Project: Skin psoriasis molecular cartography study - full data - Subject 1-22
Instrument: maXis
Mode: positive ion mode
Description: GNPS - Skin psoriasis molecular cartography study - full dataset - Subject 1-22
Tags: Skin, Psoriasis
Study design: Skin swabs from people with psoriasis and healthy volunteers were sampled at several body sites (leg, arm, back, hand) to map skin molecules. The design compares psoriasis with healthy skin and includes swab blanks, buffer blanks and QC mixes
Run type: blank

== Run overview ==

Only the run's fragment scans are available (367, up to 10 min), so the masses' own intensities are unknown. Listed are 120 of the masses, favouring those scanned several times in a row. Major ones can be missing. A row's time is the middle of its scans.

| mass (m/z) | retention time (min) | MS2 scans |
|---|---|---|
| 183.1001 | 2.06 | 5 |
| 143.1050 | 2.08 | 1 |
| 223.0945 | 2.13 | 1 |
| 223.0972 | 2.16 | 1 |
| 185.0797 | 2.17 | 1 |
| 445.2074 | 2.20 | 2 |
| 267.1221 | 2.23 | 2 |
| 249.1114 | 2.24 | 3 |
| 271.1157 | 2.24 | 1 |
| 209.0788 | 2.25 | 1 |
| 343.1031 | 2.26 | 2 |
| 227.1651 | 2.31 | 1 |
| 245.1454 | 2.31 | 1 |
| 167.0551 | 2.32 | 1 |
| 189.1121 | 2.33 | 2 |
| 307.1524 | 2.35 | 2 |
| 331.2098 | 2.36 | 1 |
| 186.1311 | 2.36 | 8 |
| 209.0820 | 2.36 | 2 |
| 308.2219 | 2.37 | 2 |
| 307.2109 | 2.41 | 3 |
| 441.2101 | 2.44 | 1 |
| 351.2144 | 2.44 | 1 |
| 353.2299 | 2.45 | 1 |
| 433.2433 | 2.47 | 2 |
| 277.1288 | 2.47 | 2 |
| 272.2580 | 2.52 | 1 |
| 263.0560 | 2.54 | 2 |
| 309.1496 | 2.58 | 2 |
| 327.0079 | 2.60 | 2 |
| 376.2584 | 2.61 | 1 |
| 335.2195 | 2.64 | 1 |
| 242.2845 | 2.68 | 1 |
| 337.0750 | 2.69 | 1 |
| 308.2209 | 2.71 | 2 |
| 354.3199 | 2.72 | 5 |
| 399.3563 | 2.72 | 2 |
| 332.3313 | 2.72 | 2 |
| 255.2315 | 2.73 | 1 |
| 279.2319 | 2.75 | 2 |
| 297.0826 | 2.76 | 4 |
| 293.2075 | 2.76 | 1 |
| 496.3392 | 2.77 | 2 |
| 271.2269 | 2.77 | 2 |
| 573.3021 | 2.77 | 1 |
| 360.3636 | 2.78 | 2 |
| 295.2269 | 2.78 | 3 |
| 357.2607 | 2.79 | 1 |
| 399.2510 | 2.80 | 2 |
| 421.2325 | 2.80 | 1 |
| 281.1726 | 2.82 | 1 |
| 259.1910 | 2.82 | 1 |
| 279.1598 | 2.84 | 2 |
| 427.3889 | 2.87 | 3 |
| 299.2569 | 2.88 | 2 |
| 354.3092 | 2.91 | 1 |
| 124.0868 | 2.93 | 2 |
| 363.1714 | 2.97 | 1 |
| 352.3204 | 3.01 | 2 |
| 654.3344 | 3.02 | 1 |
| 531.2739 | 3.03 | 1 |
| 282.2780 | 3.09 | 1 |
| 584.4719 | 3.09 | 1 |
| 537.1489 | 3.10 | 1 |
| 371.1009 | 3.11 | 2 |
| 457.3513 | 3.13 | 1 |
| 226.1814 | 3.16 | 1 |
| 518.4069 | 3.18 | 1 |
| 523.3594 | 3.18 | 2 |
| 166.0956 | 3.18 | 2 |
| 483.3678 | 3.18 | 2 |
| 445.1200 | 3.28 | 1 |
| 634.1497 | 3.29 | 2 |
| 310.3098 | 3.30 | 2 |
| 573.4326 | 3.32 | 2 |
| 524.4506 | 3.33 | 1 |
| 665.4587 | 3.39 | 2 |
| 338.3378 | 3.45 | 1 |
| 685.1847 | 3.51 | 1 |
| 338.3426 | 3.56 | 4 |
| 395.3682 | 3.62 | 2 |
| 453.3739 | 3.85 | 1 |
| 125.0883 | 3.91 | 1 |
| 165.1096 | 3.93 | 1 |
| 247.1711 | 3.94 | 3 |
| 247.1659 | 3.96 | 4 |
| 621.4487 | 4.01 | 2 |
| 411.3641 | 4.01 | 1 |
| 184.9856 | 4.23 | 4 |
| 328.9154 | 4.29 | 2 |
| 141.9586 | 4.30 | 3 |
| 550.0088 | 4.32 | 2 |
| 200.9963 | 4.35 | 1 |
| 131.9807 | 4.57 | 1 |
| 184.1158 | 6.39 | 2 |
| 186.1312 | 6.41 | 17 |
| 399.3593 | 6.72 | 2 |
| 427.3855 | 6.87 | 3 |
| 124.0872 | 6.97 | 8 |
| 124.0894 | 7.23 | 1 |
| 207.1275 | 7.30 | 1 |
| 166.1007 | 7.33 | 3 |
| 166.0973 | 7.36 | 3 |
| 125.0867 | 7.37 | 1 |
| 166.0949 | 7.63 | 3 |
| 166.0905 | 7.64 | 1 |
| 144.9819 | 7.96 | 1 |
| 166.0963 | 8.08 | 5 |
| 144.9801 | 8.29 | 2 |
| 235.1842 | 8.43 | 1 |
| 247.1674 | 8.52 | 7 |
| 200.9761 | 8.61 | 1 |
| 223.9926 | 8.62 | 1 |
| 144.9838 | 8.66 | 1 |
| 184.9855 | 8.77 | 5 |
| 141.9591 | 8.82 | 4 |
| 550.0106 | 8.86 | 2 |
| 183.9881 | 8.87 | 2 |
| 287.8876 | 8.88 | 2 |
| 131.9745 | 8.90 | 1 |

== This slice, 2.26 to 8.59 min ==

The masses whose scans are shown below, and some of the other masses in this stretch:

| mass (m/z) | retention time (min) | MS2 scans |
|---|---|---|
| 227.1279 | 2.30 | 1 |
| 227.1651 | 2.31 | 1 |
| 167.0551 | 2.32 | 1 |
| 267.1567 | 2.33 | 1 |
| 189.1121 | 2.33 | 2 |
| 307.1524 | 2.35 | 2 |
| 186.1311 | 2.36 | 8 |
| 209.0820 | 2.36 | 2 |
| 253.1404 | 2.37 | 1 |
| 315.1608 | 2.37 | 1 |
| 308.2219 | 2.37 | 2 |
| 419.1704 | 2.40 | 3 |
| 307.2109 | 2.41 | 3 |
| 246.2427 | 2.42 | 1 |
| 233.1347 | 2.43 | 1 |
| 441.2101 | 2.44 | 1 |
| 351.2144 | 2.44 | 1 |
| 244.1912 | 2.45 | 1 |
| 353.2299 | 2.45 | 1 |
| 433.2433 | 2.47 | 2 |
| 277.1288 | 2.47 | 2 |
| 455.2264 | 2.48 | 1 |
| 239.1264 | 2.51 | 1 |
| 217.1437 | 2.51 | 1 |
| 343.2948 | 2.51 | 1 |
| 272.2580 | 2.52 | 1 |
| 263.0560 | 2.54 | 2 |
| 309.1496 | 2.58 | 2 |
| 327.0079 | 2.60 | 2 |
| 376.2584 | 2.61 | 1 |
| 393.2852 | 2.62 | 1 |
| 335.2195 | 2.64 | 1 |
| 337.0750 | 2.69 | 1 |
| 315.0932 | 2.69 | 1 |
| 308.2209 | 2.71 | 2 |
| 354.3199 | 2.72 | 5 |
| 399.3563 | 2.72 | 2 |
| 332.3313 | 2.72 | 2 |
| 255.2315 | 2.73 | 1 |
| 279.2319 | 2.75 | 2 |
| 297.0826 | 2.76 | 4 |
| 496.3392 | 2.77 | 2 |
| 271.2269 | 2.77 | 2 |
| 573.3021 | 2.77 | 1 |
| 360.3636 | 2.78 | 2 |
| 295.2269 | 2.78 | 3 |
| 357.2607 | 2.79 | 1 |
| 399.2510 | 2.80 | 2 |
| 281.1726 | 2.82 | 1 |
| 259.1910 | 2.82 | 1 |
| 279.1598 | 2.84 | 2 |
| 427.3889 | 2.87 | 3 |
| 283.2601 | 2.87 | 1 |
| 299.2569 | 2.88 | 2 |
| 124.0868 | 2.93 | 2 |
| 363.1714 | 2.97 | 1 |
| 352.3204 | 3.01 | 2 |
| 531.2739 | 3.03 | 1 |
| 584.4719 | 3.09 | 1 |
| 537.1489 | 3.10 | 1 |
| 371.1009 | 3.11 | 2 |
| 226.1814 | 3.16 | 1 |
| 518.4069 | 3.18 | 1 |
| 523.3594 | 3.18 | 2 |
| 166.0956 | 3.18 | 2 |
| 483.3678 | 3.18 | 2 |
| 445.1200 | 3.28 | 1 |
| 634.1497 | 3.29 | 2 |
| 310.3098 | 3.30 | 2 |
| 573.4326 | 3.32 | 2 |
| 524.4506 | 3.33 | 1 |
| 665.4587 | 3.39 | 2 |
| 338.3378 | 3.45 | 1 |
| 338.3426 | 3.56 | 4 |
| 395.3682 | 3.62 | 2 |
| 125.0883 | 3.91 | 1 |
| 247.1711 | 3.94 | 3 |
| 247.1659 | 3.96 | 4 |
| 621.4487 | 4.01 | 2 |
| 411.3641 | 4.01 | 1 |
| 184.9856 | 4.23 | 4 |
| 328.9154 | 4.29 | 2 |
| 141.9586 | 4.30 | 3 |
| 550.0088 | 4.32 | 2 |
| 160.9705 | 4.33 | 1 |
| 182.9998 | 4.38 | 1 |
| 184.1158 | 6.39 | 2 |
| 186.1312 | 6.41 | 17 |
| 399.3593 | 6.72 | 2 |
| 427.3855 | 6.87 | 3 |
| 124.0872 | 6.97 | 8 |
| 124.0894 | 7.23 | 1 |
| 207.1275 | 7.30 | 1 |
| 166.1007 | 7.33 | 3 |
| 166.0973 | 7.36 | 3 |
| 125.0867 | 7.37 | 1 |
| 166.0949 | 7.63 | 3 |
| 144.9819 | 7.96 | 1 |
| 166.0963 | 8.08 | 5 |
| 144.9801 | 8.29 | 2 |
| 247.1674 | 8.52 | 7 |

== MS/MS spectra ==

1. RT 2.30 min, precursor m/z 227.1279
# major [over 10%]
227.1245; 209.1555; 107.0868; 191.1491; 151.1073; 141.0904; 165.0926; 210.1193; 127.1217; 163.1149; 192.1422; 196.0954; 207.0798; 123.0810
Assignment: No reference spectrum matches. No confident formula. Fragments with one fitting formula: 127.1217 C7H15N2+, 123.0810 C8H11O+.

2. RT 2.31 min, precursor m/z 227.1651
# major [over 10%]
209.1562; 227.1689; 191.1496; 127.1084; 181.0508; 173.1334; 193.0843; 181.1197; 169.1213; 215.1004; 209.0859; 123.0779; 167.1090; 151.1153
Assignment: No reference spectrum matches. No confident formula. Losses from the precursor: 3 H2O to 173.1334.

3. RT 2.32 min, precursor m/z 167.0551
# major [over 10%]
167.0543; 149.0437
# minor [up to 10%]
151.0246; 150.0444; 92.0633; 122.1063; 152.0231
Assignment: Ion formula probably C5H11O6+. The call may need more than this one scan.
Structure candidates for C5H10O6 [M+H]+, most likely first:
  0.15 Xylonic acid, O=C(O)C(O)C(O)C(O)CO
  0.03 Xylan,Birch, OC1OC(O)C(O)C(O)C1O
  0.82 other

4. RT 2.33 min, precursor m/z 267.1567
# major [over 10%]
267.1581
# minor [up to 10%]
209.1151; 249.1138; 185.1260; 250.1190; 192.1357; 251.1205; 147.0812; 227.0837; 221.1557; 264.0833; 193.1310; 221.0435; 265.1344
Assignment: Ion formula probably C15H23O4+. This scan alone may not settle the call.

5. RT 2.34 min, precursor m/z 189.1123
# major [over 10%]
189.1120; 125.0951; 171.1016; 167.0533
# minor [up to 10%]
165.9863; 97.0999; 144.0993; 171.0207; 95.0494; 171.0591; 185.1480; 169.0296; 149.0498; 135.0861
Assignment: Fragments: 171.1016 C9H15O3+, 125.0951 C8H13O+. Likely formula C9H16O4 ([M+H]+, ion C9H17O4+).

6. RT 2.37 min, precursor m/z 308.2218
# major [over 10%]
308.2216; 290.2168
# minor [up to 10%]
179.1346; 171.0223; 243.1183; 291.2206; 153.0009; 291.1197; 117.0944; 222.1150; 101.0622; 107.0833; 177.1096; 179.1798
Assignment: Ion formula C18H30NO3+; adduct and structure open.

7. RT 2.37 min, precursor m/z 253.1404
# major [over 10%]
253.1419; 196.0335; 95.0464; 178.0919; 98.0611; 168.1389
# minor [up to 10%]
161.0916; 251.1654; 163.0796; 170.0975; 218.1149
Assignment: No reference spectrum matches. No confident formula. Fragments with one fitting formula: 161.0916 C6H13N2O3+.

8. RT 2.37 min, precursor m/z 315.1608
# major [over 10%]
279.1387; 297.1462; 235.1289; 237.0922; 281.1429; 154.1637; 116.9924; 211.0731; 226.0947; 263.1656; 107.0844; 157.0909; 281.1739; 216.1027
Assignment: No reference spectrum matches. No confident formula. Losses from the precursor: H2S to 281.1739, 2 H2O to 279.1387.

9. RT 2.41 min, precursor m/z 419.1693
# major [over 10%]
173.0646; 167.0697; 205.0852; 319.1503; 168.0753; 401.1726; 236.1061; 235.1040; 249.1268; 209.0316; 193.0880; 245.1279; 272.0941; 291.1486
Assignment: Ion formula probably C22H27O8+. This scan alone may not settle the call. Some main peaks are unassigned, so the spectrum may be mixed.

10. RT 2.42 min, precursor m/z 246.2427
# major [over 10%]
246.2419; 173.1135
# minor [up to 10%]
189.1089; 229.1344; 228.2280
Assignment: Ion formula probably C14H32NO2+.

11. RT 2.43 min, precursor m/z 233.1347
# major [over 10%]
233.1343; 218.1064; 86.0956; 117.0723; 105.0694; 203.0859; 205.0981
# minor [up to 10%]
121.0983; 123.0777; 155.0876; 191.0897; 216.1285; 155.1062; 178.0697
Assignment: Possibly a dimer of the ion at 117.0723. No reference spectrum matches. No confident formula. Losses from the precursor: C6H6 to 155.0876. Fragments with one fitting formula: 105.0694 C8H9+, 86.0956 C5H12N+. Often a marker: 86.0956 (leucine or isoleucine immonium); isomers are possible.

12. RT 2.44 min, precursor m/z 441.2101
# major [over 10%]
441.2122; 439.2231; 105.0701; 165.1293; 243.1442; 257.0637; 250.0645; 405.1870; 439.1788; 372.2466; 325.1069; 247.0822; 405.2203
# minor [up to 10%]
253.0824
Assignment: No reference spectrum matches. No confident formula. Losses from the precursor: 2 H2O to 405.1870. Fragments with one fitting formula: 105.0701 C8H9+.

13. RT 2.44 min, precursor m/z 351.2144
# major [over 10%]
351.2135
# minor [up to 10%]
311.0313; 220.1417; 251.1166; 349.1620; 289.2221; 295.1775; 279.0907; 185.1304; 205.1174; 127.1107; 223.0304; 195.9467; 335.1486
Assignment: Ion formula probably C18H32NaO5+. The call may need more than this one scan.

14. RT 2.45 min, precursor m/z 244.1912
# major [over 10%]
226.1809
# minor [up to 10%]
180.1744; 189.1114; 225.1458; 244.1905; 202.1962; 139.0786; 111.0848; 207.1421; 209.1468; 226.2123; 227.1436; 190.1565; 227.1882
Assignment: Tentatively N-Undecanoylglycine, CCCCCCCCCCC(=O)NCC(=O)O or a related isomer (C13H25NO3, [M+H]+).

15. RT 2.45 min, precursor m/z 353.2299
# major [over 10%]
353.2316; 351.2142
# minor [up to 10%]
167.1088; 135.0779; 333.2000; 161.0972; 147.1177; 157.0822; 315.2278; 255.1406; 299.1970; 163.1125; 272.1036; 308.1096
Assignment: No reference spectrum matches. No confident formula. Fragments with one fitting formula: 147.1177 C11H15+.

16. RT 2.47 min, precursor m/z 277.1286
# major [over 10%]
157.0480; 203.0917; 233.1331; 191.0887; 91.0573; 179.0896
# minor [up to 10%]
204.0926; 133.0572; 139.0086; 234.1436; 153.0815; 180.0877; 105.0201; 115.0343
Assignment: Ion formula probably C12H21O7+. This scan alone may not settle the call.

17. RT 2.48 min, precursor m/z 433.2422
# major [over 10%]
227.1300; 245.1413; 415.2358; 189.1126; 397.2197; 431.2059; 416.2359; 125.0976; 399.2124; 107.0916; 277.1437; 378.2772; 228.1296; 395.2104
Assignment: Ion formula C21H37O9+; adduct and structure open. This scan alone may not settle the call.

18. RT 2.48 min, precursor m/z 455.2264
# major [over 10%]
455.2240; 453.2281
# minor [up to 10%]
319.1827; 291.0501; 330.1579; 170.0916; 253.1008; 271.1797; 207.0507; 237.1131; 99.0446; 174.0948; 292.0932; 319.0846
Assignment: Ion formula probably C21H36NaO9+. This ion alone may not settle the call.

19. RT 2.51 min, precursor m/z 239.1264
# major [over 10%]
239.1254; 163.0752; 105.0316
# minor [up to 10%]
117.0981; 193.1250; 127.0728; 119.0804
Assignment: Ion formula probably C13H19O4+. This scan alone may not settle the call.

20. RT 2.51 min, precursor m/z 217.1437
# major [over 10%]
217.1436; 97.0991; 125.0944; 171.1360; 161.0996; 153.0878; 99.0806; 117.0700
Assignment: Ion formula probably C11H21O4+. This scan alone may not settle the call.

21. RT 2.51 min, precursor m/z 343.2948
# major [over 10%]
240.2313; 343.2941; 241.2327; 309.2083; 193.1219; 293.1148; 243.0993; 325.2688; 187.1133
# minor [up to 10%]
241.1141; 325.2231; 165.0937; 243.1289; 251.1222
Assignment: Ion formula probably C19H39N2O3+.

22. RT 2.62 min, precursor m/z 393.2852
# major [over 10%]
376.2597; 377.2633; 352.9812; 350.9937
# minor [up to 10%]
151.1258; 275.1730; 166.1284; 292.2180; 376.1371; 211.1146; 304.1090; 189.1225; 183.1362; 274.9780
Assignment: Assigned product ions: 376.2597 C21H34N3O3+, 275.1730 C16H23N2O2+. Ion formula probably C21H37N4O3+.

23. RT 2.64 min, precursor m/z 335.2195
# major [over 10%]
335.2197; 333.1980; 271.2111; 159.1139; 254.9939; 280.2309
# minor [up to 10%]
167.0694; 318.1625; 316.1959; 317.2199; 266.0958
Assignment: Ion formula probably C20H31O4+. The call may need more than this one scan.

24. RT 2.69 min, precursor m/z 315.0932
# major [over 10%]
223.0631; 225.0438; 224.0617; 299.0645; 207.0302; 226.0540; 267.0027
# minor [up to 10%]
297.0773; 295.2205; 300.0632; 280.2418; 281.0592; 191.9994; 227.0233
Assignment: Reads as siloxane background ion. This scan alone may not settle the call.

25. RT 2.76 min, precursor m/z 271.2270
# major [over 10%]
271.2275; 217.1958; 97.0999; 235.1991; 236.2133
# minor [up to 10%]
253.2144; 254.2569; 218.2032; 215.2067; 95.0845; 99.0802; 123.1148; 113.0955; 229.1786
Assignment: Fragment formulas: 253.2144 C16H29O2+, 217.1958 C16H25+, 113.0955 C7H13O+, 99.0802 C6H11O+, 97.0999 C7H13+, 95.0845 C7H11+. Ion formula C16H31O3+; adduct and structure open.

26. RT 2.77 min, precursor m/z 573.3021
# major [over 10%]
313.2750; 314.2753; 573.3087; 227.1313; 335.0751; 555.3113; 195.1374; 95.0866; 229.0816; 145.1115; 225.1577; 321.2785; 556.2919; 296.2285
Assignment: Assigned ions: 335.0751 C9H20O11P+, 313.2750 C19H37O3+, 195.1374 C12H19O2+. Tentatively the lipid LPI 16:0 (C25H49O12P, [M+H]+).

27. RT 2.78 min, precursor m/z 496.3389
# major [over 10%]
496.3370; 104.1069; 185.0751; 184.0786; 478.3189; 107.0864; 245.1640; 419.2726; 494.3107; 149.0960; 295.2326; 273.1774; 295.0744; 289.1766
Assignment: Ion formula C24H51NO7P+; adduct and structure open. This scan alone may not settle the call.

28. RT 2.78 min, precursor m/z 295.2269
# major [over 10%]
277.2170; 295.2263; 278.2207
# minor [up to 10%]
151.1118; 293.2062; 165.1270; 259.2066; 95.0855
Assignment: Fragment formulas: 277.2170 C18H29O2+, 259.2066 C18H27O+, 165.1270 C11H17O+, 151.1118 C10H15O+, 95.0855 C7H11+. Likely formula C18H30O3 ([M+H]+, ion C18H31O3+).

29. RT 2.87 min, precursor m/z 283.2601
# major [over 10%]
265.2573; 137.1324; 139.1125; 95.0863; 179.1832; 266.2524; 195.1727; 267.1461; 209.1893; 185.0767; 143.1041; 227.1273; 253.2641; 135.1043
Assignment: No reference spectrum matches. No confident formula.

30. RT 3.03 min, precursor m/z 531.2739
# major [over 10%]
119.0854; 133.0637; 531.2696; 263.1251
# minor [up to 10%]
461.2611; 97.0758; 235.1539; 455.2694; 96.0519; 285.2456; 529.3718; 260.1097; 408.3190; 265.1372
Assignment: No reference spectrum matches. No confident formula. Fragments with one fitting formula: 119.0854 C9H11+, 97.0758 C5H9N2+.

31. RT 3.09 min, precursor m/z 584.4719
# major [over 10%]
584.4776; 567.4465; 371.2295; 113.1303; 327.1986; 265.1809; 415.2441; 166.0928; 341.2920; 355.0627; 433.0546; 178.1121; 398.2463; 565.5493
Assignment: Assigned ions: 567.4465 C30H63O9+, 371.2295 C16H35O9+, 327.1986 C14H31O8+, 265.1809 C16H25O3+. Ion formula probably C30H66NO9+.

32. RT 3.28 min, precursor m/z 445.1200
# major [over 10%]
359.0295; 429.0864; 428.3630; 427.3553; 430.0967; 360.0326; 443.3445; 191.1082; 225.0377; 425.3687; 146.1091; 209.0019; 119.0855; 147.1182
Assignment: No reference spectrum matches. No confident formula. Fragments with one fitting formula: 119.0855 C9H11+.

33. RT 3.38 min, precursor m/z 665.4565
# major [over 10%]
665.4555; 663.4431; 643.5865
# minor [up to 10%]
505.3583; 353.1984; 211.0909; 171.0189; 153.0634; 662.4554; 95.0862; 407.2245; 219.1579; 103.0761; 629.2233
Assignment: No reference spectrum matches. No confident formula. Fragments with one fitting formula: 103.0761 C5H11O2+, 95.0862 C7H11+.

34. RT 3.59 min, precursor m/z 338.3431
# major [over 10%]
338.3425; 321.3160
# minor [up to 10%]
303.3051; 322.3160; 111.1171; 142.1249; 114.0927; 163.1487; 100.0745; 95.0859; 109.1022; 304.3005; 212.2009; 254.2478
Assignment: Peaks explained: 321.3160 C22H41O+, 303.3051 C22H39+, 111.1171 C8H15+. [M+H]+ of FA 22:1 amide, C22H43NO.

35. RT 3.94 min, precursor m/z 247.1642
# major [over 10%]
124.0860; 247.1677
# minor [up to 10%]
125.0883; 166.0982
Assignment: Ion formula C12H19N6+; adduct and structure open.

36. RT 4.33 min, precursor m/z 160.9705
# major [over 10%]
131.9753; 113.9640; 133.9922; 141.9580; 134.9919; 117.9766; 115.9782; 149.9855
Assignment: Reads as inorganic or metal-containing ion.

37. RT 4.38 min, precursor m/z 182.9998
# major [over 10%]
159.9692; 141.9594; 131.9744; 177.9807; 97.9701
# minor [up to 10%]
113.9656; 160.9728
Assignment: Reads as inorganic or metal-containing ion.

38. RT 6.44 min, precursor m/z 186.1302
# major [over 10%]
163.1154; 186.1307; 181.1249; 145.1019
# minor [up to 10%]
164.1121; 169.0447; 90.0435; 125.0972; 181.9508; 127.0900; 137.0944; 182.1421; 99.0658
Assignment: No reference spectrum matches. No confident formula. Fragments with one fitting formula: 145.1019 C11H13+.

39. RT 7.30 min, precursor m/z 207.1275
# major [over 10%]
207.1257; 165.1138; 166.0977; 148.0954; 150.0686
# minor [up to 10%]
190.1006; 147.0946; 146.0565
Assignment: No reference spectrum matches. No confident formula. Losses from the precursor: NH3 to 190.1006.

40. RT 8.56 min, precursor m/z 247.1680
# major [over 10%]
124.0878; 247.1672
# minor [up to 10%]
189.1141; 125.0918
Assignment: Fragment formulas: 189.1141 C10H13N4+, 124.0878 C6H10N3+. Ion formula C12H19N6+; adduct and structure open.

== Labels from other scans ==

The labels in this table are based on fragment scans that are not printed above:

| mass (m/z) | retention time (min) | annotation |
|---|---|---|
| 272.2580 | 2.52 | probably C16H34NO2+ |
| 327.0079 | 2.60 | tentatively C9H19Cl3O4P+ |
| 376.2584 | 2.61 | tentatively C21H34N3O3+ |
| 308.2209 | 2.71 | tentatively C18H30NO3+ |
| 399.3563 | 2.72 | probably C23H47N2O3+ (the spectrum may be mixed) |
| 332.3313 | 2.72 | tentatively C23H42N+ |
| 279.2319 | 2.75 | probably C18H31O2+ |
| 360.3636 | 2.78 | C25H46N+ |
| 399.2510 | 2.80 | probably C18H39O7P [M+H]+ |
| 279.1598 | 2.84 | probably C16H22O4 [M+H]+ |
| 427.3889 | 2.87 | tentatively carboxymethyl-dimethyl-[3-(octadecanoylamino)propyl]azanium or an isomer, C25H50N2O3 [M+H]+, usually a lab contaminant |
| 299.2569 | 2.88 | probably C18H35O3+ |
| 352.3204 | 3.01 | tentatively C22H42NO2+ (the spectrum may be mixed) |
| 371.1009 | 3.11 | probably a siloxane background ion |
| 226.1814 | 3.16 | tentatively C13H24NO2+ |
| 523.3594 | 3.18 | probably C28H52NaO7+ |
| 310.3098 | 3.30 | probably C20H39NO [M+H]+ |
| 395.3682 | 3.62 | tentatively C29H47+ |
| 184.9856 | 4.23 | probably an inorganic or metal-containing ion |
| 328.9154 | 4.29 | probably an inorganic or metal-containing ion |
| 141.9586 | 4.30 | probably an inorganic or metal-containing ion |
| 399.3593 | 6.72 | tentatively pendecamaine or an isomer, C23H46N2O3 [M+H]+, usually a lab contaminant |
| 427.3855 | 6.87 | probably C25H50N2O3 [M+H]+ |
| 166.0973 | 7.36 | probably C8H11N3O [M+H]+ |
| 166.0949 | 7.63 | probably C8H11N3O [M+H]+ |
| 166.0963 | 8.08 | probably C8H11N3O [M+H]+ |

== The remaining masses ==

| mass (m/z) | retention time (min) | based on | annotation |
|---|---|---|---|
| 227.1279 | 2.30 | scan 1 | no label |
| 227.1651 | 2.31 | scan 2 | no label |
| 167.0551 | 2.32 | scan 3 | tentatively C5H11O6+ |
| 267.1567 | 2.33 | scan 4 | tentatively C15H23O4+ |
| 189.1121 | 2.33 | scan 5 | probably C9H16O4 [M+H]+ |
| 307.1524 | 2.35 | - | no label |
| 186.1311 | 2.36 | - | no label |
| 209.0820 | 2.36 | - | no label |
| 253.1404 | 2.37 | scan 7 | no label |
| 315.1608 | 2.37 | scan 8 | no label |
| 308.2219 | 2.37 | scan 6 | probably C18H30NO3+ |
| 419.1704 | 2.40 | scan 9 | tentatively C22H27O8+ (the spectrum may be mixed) |
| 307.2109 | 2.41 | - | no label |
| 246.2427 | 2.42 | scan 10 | tentatively C14H32NO2+ |
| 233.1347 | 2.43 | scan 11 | no label |
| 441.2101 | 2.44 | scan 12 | no label |
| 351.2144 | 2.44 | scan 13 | tentatively C18H32NaO5+ |
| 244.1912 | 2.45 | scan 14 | tentatively N-Undecanoylglycine or an isomer, C13H25NO3 [M+H]+ |
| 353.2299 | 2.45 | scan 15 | no label |
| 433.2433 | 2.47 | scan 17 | probably C21H37O9+ |
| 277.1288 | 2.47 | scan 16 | tentatively C12H21O7+ |
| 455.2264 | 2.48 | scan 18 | tentatively C21H36NaO9+ |
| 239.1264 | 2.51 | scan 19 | tentatively C13H19O4+ |
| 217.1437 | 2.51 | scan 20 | tentatively C11H21O4+ |
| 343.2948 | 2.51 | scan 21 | tentatively C19H39N2O3+ |
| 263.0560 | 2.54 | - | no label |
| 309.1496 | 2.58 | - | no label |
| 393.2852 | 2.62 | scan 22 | tentatively C21H37N4O3+ |
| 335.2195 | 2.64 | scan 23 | tentatively C20H31O4+ |
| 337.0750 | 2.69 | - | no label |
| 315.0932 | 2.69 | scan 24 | probably a siloxane background ion |
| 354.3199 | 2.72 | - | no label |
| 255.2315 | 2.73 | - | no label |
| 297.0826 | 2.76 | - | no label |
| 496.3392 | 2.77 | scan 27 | probably C24H51NO7P+ |
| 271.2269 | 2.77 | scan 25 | C16H31O3+ |
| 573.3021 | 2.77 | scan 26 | tentatively LPI 16:0, C25H49O12P [M+H]+ |
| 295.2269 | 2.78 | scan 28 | probably C18H30O3 [M+H]+ |
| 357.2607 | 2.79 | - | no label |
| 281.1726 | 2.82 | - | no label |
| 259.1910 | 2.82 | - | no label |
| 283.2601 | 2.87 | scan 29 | no label |
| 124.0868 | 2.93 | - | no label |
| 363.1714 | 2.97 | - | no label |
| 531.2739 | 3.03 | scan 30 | no label |
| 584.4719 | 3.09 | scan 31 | tentatively C30H66NO9+ |
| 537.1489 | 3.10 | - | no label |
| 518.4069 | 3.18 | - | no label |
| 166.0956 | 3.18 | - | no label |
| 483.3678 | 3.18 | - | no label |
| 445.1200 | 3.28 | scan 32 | no label |
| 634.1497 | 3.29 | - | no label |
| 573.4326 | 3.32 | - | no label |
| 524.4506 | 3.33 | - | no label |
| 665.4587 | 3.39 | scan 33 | no label |
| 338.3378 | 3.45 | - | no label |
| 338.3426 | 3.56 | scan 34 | FA 22:1 amide, C22H43NO [M+H]+, usually a lab contaminant |
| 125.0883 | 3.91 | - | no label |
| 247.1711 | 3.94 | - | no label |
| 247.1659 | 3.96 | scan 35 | C12H19N6+ |
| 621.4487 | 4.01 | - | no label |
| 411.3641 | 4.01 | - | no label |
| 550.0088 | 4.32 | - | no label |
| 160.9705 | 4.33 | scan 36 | probably an inorganic or metal-containing ion |
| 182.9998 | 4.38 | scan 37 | probably an inorganic or metal-containing ion |
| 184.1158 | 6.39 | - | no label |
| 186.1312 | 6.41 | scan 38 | no label |
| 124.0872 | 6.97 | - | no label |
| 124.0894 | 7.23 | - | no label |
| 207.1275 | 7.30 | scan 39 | no label |
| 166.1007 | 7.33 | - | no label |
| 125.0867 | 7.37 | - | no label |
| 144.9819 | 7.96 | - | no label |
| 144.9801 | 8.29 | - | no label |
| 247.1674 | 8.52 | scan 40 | C12H19N6+ |